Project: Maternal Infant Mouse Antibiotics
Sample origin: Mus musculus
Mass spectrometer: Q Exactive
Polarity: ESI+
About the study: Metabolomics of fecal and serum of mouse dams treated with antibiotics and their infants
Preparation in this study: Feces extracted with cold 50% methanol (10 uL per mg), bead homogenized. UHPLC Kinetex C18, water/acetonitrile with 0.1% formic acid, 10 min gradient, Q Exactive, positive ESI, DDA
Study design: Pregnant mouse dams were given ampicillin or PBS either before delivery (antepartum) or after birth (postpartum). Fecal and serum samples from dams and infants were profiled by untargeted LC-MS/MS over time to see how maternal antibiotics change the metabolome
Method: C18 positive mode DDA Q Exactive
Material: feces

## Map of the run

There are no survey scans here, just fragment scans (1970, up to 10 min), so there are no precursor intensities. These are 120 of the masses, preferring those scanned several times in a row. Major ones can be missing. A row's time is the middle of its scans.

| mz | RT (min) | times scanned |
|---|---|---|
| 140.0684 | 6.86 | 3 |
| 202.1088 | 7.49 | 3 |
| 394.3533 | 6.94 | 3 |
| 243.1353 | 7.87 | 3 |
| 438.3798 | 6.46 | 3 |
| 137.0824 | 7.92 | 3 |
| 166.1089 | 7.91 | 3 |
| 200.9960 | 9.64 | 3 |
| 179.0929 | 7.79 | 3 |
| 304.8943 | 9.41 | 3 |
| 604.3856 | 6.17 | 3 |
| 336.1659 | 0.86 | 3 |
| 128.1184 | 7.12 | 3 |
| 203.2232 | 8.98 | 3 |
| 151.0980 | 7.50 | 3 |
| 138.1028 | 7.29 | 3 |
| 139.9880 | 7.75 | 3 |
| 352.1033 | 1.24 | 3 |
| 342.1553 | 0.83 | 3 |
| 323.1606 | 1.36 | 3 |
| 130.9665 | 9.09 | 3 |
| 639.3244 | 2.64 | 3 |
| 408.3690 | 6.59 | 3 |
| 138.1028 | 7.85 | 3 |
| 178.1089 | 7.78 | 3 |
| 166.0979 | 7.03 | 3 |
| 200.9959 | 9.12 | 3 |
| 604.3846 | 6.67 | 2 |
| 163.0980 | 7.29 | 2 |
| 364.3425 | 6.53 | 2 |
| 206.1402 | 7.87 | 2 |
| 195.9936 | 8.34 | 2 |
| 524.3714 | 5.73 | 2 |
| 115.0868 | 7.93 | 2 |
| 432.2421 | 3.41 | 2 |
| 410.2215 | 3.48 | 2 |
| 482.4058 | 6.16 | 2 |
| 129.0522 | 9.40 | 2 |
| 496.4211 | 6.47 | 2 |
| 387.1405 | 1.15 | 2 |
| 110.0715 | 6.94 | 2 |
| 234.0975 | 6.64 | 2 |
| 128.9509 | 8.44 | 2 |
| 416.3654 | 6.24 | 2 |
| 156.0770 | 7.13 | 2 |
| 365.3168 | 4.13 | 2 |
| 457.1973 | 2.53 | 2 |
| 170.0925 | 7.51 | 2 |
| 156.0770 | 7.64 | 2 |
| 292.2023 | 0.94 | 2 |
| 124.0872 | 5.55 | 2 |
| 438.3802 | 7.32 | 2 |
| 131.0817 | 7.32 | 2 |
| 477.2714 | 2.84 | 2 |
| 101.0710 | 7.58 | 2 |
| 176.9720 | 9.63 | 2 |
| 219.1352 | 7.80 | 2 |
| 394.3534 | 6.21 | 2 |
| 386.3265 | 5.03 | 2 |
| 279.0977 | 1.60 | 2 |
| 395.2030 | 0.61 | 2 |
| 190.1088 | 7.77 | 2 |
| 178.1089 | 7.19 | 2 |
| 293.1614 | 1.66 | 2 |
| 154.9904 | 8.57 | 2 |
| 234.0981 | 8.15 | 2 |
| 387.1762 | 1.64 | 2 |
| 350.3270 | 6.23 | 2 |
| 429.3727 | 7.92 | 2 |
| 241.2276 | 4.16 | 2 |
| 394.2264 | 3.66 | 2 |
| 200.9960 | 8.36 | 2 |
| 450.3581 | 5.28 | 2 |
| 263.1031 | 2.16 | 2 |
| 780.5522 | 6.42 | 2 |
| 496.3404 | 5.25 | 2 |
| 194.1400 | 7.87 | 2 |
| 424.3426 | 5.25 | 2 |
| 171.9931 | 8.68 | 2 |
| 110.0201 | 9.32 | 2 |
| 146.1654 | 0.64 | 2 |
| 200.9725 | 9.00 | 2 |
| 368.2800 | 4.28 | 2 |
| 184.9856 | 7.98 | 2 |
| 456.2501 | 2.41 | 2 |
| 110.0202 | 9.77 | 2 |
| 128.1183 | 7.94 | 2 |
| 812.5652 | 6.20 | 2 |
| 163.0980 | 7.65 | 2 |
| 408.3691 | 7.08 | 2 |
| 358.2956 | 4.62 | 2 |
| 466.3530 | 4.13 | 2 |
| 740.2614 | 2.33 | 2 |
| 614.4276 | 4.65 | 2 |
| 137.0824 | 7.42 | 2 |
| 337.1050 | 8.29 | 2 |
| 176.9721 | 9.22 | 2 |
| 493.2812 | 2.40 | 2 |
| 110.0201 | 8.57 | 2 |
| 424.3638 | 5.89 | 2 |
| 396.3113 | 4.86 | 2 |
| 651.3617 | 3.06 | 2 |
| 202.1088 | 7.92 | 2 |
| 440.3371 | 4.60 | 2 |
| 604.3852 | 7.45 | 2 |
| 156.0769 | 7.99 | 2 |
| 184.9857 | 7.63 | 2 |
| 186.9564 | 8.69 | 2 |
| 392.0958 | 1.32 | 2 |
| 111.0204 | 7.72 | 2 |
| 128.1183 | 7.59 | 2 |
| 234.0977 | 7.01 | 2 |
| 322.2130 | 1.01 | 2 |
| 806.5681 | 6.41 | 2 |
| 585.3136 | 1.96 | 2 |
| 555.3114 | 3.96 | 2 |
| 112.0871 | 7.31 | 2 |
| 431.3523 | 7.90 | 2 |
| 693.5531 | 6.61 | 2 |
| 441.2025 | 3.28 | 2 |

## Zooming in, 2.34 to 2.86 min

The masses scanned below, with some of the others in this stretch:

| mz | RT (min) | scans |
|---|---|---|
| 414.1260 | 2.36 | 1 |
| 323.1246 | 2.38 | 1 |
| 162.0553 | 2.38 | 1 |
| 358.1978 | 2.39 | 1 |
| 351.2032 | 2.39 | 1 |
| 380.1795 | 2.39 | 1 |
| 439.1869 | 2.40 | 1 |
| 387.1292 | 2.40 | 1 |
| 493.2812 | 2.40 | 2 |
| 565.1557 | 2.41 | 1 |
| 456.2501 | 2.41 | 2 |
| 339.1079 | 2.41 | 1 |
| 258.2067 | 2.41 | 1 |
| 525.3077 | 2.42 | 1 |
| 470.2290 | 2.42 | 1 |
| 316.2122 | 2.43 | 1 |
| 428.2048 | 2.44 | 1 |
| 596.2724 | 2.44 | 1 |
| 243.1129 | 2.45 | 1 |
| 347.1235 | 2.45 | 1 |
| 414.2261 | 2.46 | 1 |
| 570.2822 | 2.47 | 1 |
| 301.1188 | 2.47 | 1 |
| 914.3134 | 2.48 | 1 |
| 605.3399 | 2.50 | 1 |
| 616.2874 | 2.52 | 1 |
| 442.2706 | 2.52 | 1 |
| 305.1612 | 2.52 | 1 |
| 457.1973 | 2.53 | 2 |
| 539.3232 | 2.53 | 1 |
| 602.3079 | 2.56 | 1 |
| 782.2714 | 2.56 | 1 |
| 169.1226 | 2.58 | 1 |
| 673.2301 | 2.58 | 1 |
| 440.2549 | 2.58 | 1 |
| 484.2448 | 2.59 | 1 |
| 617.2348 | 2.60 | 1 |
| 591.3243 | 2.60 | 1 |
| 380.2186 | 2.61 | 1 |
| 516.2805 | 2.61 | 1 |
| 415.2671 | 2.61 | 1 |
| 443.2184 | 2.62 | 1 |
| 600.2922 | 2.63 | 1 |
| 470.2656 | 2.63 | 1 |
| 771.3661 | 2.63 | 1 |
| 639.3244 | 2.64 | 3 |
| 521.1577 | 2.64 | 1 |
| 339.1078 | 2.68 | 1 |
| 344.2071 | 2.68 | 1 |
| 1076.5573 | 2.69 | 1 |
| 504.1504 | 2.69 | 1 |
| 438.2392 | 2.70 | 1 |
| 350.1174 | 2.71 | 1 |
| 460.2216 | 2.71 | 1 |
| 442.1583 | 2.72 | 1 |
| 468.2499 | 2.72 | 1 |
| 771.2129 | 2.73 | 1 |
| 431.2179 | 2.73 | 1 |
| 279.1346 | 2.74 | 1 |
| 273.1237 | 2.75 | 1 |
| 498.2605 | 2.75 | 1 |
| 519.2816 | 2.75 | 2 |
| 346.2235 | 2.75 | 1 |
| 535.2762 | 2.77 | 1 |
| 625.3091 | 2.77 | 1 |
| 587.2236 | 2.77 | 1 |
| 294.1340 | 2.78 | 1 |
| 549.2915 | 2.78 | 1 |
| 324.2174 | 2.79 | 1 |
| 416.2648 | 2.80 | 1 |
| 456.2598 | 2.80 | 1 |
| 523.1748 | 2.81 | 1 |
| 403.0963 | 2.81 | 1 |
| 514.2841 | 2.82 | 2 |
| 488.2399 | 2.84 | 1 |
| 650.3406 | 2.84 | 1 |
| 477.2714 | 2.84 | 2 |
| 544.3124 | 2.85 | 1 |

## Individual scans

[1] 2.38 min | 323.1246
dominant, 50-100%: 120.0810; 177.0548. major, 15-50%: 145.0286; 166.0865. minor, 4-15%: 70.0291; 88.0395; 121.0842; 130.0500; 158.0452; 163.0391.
Ion C15H19N2O6+, likely [M+H]+ of C15H18N2O6; structure open. Class: Carboxylic acids and derivatives.
Possible structures for C15H18N2O6 [M+H]+ (probability): CC(=O)NC(CC(=O)O)C(=O)NC(Cc1ccccc1)C(=O)O (in silico), p=0.21 | something else, p=0.79
Assigned peaks: 177.0548 = C10H9O3+ | 166.0865 = C9H12NO2+ | 163.0391 = C9H7O3+ | 158.0452 = C6H8NO4+ | 145.0286 = C9H5O2+ | 130.0500 = C5H8NO3+ | 120.0810 = C8H10N+ | 88.0395 = C3H6NO2+ | 70.0291 = C3H4NO+

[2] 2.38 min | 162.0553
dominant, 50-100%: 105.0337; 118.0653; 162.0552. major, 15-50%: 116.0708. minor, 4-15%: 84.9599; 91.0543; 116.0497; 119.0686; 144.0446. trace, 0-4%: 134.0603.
Composition C9H8NO2+; not identified further.
Assigned peaks: 162.0552 = C9H8NO2+ precursor | 144.0446 = C9H6NO+ loss of H2O | 118.0653 = C8H8N+ loss of CO2 | 116.0497 = C8H6N+ loss of CH2O2 | 105.0337 = C7H5O+ loss of C2H3NO | 91.0543 = C7H7+ loss of C2HNO2

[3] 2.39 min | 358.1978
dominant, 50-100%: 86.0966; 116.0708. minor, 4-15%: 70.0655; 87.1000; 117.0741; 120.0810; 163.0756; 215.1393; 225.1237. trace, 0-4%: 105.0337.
Ion C16H28N3O6+, likely [M+H]+ of C16H27N3O6; structure open. Class: Carboxylic acids and derivatives.
Assigned peaks: 225.1237 = C11H17N2O3+ | 215.1393 = C10H19N2O3+ | 163.0756 = C10H11O2+ | 120.0810 = C8H10N+ | 116.0708 = C5H10NO2+ | 86.0966 = C5H12N+ | 70.0655 = C4H8N+

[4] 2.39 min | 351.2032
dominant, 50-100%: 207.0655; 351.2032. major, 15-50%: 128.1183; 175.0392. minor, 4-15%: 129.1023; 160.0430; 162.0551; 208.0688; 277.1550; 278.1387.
Ion C17H27N4O4+, likely [M+H]+ of C17H26N4O4; structure open. Class: Cinnamic acids and derivatives.
Possible structures for C17H26N4O4 [M+H]+ (probability): CNC(=N)NCCCCNC(=O)C=Cc1cc(OC)c(O)c(OC)c1 (in silico), p=0.12 | something else, p=0.88
Assigned peaks: 351.2032 = C17H27N4O4+ precursor | 278.1387 = C15H20NO4+ loss of C2H7N3 | 277.1550 = C15H21N2O3+ loss of C2H6N2O | 207.0655 = C11H11O4+ | 175.0392 = C10H7O3+ | 162.0551 = C9H8NO2+ | 129.1023 = C6H13N2O+ | 128.1183 = C6H14N3+

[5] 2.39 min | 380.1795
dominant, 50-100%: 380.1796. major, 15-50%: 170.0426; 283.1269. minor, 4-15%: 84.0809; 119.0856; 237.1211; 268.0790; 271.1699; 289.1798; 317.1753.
Comes out with scan 3, and together they fit one molecule, C16H27N3O6, as [M+H]+ there and [M+Na]+ here. So this ion is probably C16H27N3NaO6+.
Assigned peaks: 380.1796 = C16H27N3NaO6+ precursor | 289.1798 = C16H23N3O2+• | 283.1269 = C11H20N2NaO5+ loss of C5H7NO | 268.0790 = C10H15NNaO6+ | 237.1211 = C10H18N2NaO3+ | 170.0426 = C5H9NNaO4+ | 119.0856 = C9H11+ | 84.0809 = C5H10N+

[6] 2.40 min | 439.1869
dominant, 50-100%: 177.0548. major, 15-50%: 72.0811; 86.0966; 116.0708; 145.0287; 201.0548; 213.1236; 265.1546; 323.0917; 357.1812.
Best ion formula, uncertain: C24H27N2O6+.
Assigned peaks: 357.1812 = C20H25N2O4+ loss of C4H2O2 | 323.0917 = C19H15O5+ | 265.1546 = C14H21N2O3+ | 213.1236 = C10H17N2O3+ | 201.0548 = C12H9O3+ | 177.0548 = C10H9O3+ | 145.0287 = C9H5O2+ | 116.0708 = C5H10NO2+ | 86.0966 = C5H12N+ | 72.0811 = C4H10N+

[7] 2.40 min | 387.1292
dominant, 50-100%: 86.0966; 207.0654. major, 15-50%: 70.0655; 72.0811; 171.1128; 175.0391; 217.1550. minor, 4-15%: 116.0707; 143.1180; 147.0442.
Losses from the precursor: C6H12O6 to 207.0654. Low-mass fragments fit 171.1128 C8H15N2O2+, 143.1180 C7H15N2O+, 116.0707 C5H10NO2+, 86.0966 C5H12N+, 72.0811 C4H10N+, 70.0655 C4H8N+. Commonly read as 86.0966 (leucine or isoleucine immonium), 70.0655 (proline immonium), though other structures fit.

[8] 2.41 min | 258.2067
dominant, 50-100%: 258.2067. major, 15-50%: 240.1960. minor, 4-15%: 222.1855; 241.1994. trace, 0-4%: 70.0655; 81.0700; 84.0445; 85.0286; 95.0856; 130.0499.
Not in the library, but it fragments like swainsonine (OC1CN2CCCC(O)C2C1O) offset by +84.0939 = +C6H12. Formula C14H27NO3, [M+H]+. The formula is firmer than the structure.
Assigned peaks: 258.2067 = C14H28NO3+ precursor | 240.1960 = C14H26NO2+ loss of H2O | 222.1855 = C14H24NO+ loss of 2 H2O | 81.0700 = C6H9+ | 70.0655 = C4H8N+

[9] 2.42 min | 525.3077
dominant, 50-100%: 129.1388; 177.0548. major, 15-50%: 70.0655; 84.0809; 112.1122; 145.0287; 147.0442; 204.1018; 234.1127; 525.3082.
Ion C29H41N4O5+, likely [M+H]+ of C29H40N4O5; structure open.
Possible structures for C29H40N4O5 [M+H]+ (probability): COc1cc(C=CC(=O)N(CCCNCCCCNCCCN)C(=O)C=Cc2ccc(O)cc2)ccc1O, p=0.16 | COc1cc(C=CC(=O)N2CCCCNCCCNC(c3ccc(O)cc3)CC(=O)NCCC2)ccc1O (in silico), p=0.09 | something else, p=0.75
Assigned peaks: 525.3082 = C29H41N4O5+ precursor | 234.1127 = C13H16NO3+ | 204.1018 = C12H14NO2+ | 177.0548 = C10H9O3+ | 147.0442 = C9H7O2+ | 145.0287 = C9H5O2+ | 129.1388 = C7H17N2+ | 112.1122 = C7H14N+ | 84.0809 = C5H10N+ | 70.0655 = C4H8N+

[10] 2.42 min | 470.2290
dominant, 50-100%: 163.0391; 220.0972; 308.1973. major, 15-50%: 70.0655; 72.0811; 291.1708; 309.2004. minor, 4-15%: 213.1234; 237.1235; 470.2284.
Composition C25H32N3O6+; not identified further.
Assigned peaks: 470.2284 = C25H32N3O6+ precursor | 308.1973 = C16H26N3O3+ | 291.1708 = C16H23N2O3+ | 237.1235 = C12H17N2O3+ | 220.0972 = C12H14NO3+ | 213.1234 = C10H17N2O3+ | 163.0391 = C9H7O3+ | 72.0811 = C4H10N+ | 70.0655 = C4H8N+

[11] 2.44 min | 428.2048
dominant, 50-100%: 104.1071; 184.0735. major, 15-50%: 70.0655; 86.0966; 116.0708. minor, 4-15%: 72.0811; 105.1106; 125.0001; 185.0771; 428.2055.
Likely the lipid LPC 9:1;O2 (C17H34NO9P, [M+H]+).
Assigned peaks: 428.2055 = C17H35NO9P+ precursor | 184.0735 = C5H15NO4P+ | 125.0001 = C2H6O4P+ | 116.0708 = C5H10NO2+ | 104.1071 = C5H14NO+ | 86.0966 = C5H12N+ | 72.0811 = C4H10N+ | 70.0655 = C4H8N+

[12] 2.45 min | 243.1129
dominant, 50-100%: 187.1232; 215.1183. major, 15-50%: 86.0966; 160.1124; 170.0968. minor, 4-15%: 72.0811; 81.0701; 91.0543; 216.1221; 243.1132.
Losses from the precursor: CO to 215.1183. Formula candidates: C14H15N2O2+ 0.60. If C14H15N2O2+: assigned product ions: 215.1183 C13H15N2O+, 187.1232 C12H15N2+, 170.0968 C12H12N+, 160.1124 C11H14N+, 91.0543 C7H7+, 81.0701 C6H9+, 72.0811 C4H10N+.

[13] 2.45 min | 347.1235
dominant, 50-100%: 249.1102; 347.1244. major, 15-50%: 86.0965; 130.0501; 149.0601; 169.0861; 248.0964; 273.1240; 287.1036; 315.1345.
Ion C17H19N2O6+, likely [M+H]+ of C17H18N2O6; structure open. A better scan would help confirm this.
Assigned peaks: 347.1244 = C17H19N2O6+ precursor | 287.1036 = C15H15N2O4+ loss of C2H4O2 | 273.1240 = C15H17N2O3+ loss of C2H2O3 | 169.0861 = C9H13O3+ | 149.0601 = C9H9O2+ | 130.0501 = C5H8NO3+ | 86.0965 = C5H12N+

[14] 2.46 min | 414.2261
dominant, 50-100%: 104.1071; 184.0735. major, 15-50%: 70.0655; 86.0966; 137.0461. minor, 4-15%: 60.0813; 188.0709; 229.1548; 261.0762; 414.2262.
Tentatively the lipid LPC 9:0;O (C17H36NO8P, [M+H]+).
Assigned peaks: 414.2262 = C17H37NO8P+ precursor | 188.0709 = C11H10NO2+ | 184.0735 = C5H15NO4P+ | 104.1071 = C5H14NO+ | 86.0966 = C5H12N+ | 70.0655 = C4H8N+ | 60.0813 = C3H10N+

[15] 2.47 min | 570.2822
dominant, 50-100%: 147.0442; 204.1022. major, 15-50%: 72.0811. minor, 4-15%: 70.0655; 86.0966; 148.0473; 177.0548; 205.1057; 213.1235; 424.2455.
Low-mass fragments fit 86.0966 C5H12N+, 72.0811 C4H10N+, 70.0655 C4H8N+. Formula candidates: C30H40N3O8+ 0.21.

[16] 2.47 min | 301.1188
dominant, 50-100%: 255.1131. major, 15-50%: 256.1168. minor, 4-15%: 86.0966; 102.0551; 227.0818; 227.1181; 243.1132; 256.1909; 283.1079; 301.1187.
Composition C16H17N2O4+; not identified further.
Assigned peaks: 301.1187 = C16H17N2O4+ precursor | 283.1079 = C16H15N2O3+ loss of H2O | 255.1131 = C15H15N2O2+ loss of CH2O2 | 243.1132 = C14H15N2O2+ loss of C2H2O2 | 227.1181 = C14H15N2O+ loss of C2H2O3 | 227.0818 = C13H11N2O2+ loss of C3H6O2 | 102.0551 = C4H8NO2+

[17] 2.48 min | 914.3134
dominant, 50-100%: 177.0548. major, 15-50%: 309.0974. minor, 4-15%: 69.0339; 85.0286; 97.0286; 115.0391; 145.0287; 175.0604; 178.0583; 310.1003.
Low-mass fragments fit 115.0391 C5H7O3+, 97.0286 C5H5O2+.

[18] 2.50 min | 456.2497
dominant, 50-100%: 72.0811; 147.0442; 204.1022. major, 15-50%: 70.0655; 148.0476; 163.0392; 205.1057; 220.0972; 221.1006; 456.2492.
Ion C25H34N3O5+, likely [M+H]+ of C25H33N3O5; structure open. A better scan would help confirm this.
Possible structures for C25H33N3O5 [M+H]+ (probability): O=C(C=Cc1ccc(O)c(O)c1)NCCCNCCCCNC(=O)CCc1ccc(O)cc1 (in silico), p=0.05 | O=C(C=Cc1ccc(O)c(O)c1)NCCCCNCCCNC(=O)CCc1ccc(O)cc1 (in silico), p=0.04 | NCCCCN(CCCNC(=O)CCc1ccc(O)cc1)C(=O)C=Cc1ccc(O)c(O)c1 (in silico), p=0.03 | something else, p=0.88
Assigned peaks: 456.2492 = C25H34N3O5+ precursor | 220.0972 = C12H14NO3+ | 204.1022 = C12H14NO2+ | 163.0392 = C9H7O3+ | 147.0442 = C9H7O2+ | 72.0811 = C4H10N+ | 70.0655 = C4H8N+

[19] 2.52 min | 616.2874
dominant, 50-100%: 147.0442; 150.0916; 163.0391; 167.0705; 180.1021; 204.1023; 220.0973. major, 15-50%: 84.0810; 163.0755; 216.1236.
Ion C31H42N3O10+, likely [M+H]+ of C31H41N3O10; structure open.
Possible structures for C31H41N3O10 [M+H]+ (probability): O=C(C=Cc1ccc(O)cc1)NCCCN(CCCCNCC(=O)C(O)C(O)C(O)CO)C(=O)C=Cc1ccc(O)c(O)c1 (in silico), p=0.12 | something else, p=0.88
Assigned peaks: 220.0973 = C12H14NO3+ | 216.1236 = C10H18NO4+ | 204.1023 = C12H14NO2+ | 180.1021 = C10H14NO2+ | 167.0705 = C9H11O3+ | 163.0755 = C10H11O2+ | 163.0391 = C9H7O3+ | 150.0916 = C9H12NO+ | 147.0442 = C9H7O2+ | 84.0810 = C5H10N+

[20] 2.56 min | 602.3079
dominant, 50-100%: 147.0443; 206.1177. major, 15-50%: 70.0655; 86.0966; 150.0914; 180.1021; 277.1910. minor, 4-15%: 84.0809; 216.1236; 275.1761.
Low-mass fragments fit 150.0914 C9H12NO+, 86.0966 C5H12N+, 84.0809 C5H10N+, 70.0655 C4H8N+. Commonly read as 86.0966 (leucine or isoleucine immonium), 70.0655 (proline immonium), though other structures fit. Formula candidates: C31H44N3O9+ 0.37.

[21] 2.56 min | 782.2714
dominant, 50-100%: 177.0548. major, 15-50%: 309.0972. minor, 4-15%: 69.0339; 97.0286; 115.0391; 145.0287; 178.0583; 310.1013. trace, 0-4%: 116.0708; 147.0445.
Best ion formula, uncertain: C32H48NO21+.
Assigned peaks: 309.0972 = C15H17O7+ | 177.0548 = C10H9O3+ | 145.0287 = C9H5O2+ | 115.0391 = C5H7O3+ | 97.0286 = C5H5O2+ | 69.0339 = C4H5O+

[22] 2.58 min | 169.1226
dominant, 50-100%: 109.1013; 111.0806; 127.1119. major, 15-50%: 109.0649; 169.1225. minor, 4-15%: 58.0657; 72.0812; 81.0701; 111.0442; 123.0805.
Composition C10H17O2+; not identified further.
Assigned peaks: 169.1225 = C10H17O2+ precursor | 127.1119 = C8H15O+ loss of C2H2O | 123.0805 = C8H11O+ loss of C2H6O | 111.0806 = C7H11O+ loss of C3H6O | 111.0442 = C6H7O2+ loss of C4H10 | 109.1013 = C8H13+ loss of C2H4O2 | 109.0649 = C7H9O+ loss of C3H8O | 81.0701 = C6H9+ loss of C4H8O2

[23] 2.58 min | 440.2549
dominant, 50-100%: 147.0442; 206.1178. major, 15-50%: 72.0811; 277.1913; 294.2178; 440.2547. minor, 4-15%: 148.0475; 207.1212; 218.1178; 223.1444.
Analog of Dicoumaroyl Spermidine (O=C(C=Cc1ccc(O)cc1)NCCCCNCCCNC(=O)C=Cc1ccc(O)cc1); mass difference +2.0157, +H2. Ion C25H34N3O4+, neutral C25H33N3O4. Most simply two more hydrogens (a reduced form), position undetermined. The scaffold is a hypothesis.
Assigned peaks: 440.2547 = C25H34N3O4+ precursor | 294.2178 = C16H28N3O2+ | 277.1913 = C16H25N2O2+ | 223.1444 = C12H19N2O2+ | 206.1178 = C12H16NO2+ | 147.0442 = C9H7O2+ | 72.0811 = C4H10N+

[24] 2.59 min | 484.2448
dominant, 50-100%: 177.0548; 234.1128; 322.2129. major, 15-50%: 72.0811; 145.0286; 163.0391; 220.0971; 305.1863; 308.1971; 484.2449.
Composition C26H34N3O6+; not identified further.
Assigned peaks: 484.2449 = C26H34N3O6+ precursor | 322.2129 = C17H28N3O3+ | 308.1971 = C16H26N3O3+ | 305.1863 = C17H25N2O3+ | 234.1128 = C13H16NO3+ | 220.0971 = C12H14NO3+ | 177.0548 = C10H9O3+ | 163.0391 = C9H7O3+ | 145.0286 = C9H5O2+ | 72.0811 = C4H10N+

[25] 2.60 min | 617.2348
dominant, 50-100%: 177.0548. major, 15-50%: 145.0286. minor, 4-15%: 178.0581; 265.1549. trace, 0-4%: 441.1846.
Composition C30H37N2O12+; not identified further.
Assigned peaks: 265.1549 = C14H21N2O3+ | 177.0548 = C10H9O3+ | 145.0286 = C9H5O2+

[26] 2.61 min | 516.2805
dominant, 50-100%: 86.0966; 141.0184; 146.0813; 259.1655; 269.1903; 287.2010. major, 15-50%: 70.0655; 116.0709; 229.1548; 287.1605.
Composition C25H42NO10+; not identified further.
Assigned peaks: 287.2010 = C19H27O2+ | 269.1903 = C19H25O+ | 141.0184 = C6H5O4+

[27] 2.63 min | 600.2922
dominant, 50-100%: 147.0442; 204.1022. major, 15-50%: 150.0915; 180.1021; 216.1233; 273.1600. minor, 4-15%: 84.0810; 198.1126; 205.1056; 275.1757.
Ion C31H42N3O9+, likely [M+H]+ of C31H41N3O9; structure open.
Possible structures for C31H41N3O9 [M+H]+ (probability): O=C(C=Cc1ccc(O)cc1)NCCCN(CCCCNCC(=O)C(O)C(O)C(O)CO)C(=O)C=Cc1ccc(O)cc1 (in silico), p=0.14 | something else, p=0.86
Assigned peaks: 275.1757 = C16H23N2O2+ | 273.1600 = C16H21N2O2+ | 216.1233 = C10H18NO4+ | 204.1022 = C12H14NO2+ | 198.1126 = C10H16NO3+ | 180.1021 = C10H14NO2+ | 150.0915 = C9H12NO+ | 147.0442 = C9H7O2+ | 84.0810 = C5H10N+

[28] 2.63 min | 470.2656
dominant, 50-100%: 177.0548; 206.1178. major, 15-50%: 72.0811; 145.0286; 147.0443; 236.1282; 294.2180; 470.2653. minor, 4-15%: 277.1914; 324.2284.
Ion C26H36N3O5+, likely [M+H]+ of C26H35N3O5; structure open.
Assigned peaks: 470.2653 = C26H36N3O5+ precursor | 324.2284 = C17H30N3O3+ | 294.2180 = C16H28N3O2+ | 277.1914 = C16H25N2O2+ | 236.1282 = C13H18NO3+ | 206.1178 = C12H16NO2+ | 177.0548 = C10H9O3+ | 147.0443 = C9H7O2+ | 145.0286 = C9H5O2+ | 72.0811 = C4H10N+

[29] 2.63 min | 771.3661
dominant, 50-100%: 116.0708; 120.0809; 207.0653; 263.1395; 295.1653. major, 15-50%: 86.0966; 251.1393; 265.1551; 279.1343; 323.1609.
Low-mass fragments fit 120.0809 C8H10N+, 116.0708 C5H10NO2+, 86.0966 C5H12N+. Commonly read as 120.0809 (phenylalanine immonium), 86.0966 (leucine or isoleucine immonium), though other structures fit.

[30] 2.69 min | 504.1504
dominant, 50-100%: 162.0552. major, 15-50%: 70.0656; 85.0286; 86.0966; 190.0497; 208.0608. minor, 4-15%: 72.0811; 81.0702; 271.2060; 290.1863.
Best ion formula, uncertain: C24H26NO11+. A better scan would help confirm this.
Assigned peaks: 208.0608 = C10H10NO4+ | 190.0497 = C10H8NO3+ | 162.0552 = C9H8NO2+ | 86.0966 = C5H12N+ | 85.0286 = C4H5O2+ | 81.0702 = C6H9+ | 72.0811 = C4H10N+ | 70.0656 = C4H8N+

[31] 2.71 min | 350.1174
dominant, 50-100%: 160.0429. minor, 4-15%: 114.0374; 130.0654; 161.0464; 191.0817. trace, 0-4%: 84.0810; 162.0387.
Ion C16H20N3O4S+, likely [M+H]+ of C16H19N3O4S; structure open.
Assigned peaks: 191.0817 = C10H11N2O2+ | 160.0429 = C6H10NO2S+ | 130.0654 = C9H8N+ | 114.0374 = C5H8NS+

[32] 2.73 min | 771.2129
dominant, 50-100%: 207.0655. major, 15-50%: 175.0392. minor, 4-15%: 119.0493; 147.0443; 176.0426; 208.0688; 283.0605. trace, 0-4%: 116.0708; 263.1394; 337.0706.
Composition C37H39O18+; not identified further.
Assigned peaks: 283.0605 = C16H11O5+ | 207.0655 = C11H11O4+ | 175.0392 = C10H7O3+ | 147.0443 = C9H7O2+ | 119.0493 = C8H7O+

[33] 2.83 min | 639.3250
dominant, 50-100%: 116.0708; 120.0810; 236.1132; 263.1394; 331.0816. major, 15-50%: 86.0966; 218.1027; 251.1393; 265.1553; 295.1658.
Ion C30H47N4O11+, likely [M+H]+ of C30H46N4O11; structure open.
Possible structures for C30H46N4O11 [M+H]+ (probability): CC(C)CC(NC(=O)C(NCC(=O)C(O)C(O)C(O)CO)C(C)O)C(=O)NC(Cc1ccccc1)C(=O)N1CCCC1C(=O)O (in silico), p=0.07 | CCC(C)C(NC(=O)C(NCC(=O)C(O)C(O)C(O)CO)C(C)O)C(=O)NC(Cc1ccccc1)C(=O)N1CCCC1C(=O)O (in silico), p=0.07 | something else, p=0.86
Assigned peaks: 331.0816 = C17H15O7+ | 295.1658 = C15H23N2O4+ | 265.1553 = C14H21N2O3+ | 263.1394 = C14H19N2O3+ | 251.1393 = C13H19N2O3+ | 236.1132 = C9H18NO6+ | 218.1027 = C9H16NO5+ | 120.0810 = C8H10N+ | 116.0708 = C5H10NO2+ | 86.0966 = C5H12N+

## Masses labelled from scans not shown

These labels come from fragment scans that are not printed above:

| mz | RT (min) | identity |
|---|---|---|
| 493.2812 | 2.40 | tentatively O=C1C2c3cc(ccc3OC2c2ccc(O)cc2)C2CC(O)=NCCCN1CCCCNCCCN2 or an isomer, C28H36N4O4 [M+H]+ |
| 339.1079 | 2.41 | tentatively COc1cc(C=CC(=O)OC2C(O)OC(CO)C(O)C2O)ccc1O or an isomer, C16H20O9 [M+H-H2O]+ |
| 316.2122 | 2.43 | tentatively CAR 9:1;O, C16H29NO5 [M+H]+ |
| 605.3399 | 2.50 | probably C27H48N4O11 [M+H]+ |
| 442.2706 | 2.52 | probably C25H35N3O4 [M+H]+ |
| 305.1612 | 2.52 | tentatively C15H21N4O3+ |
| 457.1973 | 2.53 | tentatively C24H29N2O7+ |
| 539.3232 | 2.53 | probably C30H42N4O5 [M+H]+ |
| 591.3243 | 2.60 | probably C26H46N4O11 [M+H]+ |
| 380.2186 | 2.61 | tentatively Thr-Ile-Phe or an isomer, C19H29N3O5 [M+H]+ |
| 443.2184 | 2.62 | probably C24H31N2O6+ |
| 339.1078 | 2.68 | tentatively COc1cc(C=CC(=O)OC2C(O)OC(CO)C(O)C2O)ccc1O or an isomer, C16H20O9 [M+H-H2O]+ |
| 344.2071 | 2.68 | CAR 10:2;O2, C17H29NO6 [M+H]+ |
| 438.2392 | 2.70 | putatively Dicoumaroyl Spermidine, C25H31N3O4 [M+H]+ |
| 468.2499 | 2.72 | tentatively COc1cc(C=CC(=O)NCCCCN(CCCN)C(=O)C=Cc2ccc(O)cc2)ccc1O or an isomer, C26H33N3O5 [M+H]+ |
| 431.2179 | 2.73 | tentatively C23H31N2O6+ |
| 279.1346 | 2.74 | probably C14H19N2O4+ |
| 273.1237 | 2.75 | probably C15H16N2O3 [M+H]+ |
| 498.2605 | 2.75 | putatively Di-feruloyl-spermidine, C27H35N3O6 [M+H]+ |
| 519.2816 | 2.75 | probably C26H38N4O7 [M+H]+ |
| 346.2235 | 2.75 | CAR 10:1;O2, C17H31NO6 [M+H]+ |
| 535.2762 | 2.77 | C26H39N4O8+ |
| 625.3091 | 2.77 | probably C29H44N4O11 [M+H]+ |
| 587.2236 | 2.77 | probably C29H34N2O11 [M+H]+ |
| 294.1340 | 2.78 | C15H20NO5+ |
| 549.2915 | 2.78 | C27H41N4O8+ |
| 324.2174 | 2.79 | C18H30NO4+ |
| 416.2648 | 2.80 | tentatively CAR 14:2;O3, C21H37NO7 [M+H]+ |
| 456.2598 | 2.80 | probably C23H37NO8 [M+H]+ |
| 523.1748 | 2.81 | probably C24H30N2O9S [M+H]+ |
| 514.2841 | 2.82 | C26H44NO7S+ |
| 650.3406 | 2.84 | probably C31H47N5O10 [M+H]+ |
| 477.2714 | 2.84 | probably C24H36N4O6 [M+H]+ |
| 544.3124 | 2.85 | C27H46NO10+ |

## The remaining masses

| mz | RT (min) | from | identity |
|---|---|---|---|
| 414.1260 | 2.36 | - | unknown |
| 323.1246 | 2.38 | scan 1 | probably C15H18N2O6 [M+H]+ |
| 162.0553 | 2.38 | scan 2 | C9H8NO2+ |
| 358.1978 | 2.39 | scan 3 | probably C16H27N3O6 [M+H]+ |
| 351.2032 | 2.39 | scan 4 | probably C17H26N4O4 [M+H]+ |
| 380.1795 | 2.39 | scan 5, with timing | probably [M+Na]+ of the molecule that gives 358.1978 (C16H27N3O6) |
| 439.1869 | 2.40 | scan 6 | tentatively C24H27N2O6+ |
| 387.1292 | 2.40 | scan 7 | unknown |
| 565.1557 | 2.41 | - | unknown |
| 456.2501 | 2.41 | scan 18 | probably C25H33N3O5 [M+H]+ |
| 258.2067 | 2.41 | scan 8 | probably C14H27NO3 [M+H]+ |
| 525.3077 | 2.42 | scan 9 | probably C29H40N4O5 [M+H]+ |
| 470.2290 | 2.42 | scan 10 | C25H32N3O6+ |
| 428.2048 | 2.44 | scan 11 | likely LPC 9:1;O2, C17H34NO9P [M+H]+ |
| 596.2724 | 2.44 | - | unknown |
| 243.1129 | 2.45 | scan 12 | unknown |
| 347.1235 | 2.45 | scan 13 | probably C17H18N2O6 [M+H]+ |
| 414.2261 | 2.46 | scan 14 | tentatively LPC 9:0;O, C17H36NO8P [M+H]+ |
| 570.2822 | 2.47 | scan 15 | unknown |
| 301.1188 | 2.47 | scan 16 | C16H17N2O4+ |
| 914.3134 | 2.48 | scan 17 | unknown |
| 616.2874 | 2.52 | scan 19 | probably C31H41N3O10 [M+H]+ |
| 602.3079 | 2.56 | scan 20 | unknown |
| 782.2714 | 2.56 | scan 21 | tentatively C32H48NO21+ |
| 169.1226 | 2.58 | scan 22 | C10H17O2+ |
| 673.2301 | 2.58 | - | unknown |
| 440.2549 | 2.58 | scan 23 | C25H34N3O4+ |
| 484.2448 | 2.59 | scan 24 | C26H34N3O6+ |
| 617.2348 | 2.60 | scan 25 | C30H37N2O12+ |
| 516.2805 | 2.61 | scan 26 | C25H42NO10+ |
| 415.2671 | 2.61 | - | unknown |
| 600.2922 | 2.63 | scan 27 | probably C31H41N3O9 [M+H]+ |
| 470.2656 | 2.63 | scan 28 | probably C26H35N3O5 [M+H]+ |
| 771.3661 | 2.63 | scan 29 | unknown |
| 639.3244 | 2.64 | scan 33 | probably C30H46N4O11 [M+H]+ |
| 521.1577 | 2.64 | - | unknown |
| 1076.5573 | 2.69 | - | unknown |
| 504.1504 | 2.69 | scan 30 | tentatively C24H26NO11+ |
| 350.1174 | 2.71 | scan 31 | probably C16H19N3O4S [M+H]+ |
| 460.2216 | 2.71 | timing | probably [M+Na]+ of the molecule that gives 438.2392 (putatively Dicoumaroyl Spermidine) |
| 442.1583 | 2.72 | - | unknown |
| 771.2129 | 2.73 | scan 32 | C37H39O18+ |
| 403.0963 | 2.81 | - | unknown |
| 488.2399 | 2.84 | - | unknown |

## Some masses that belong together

- At 2.39 min, 2 masses probably come from one molecule, C16H27N3O6: 358.1978 [M+H]+ and 380.1795 [M+Na]+.
- At 2.70 min, 2 masses probably come from one molecule, putatively Dicoumaroyl Spermidine (C25H31N3O4): 438.2392 [M+H]+ and 460.2216 [M+Na]+.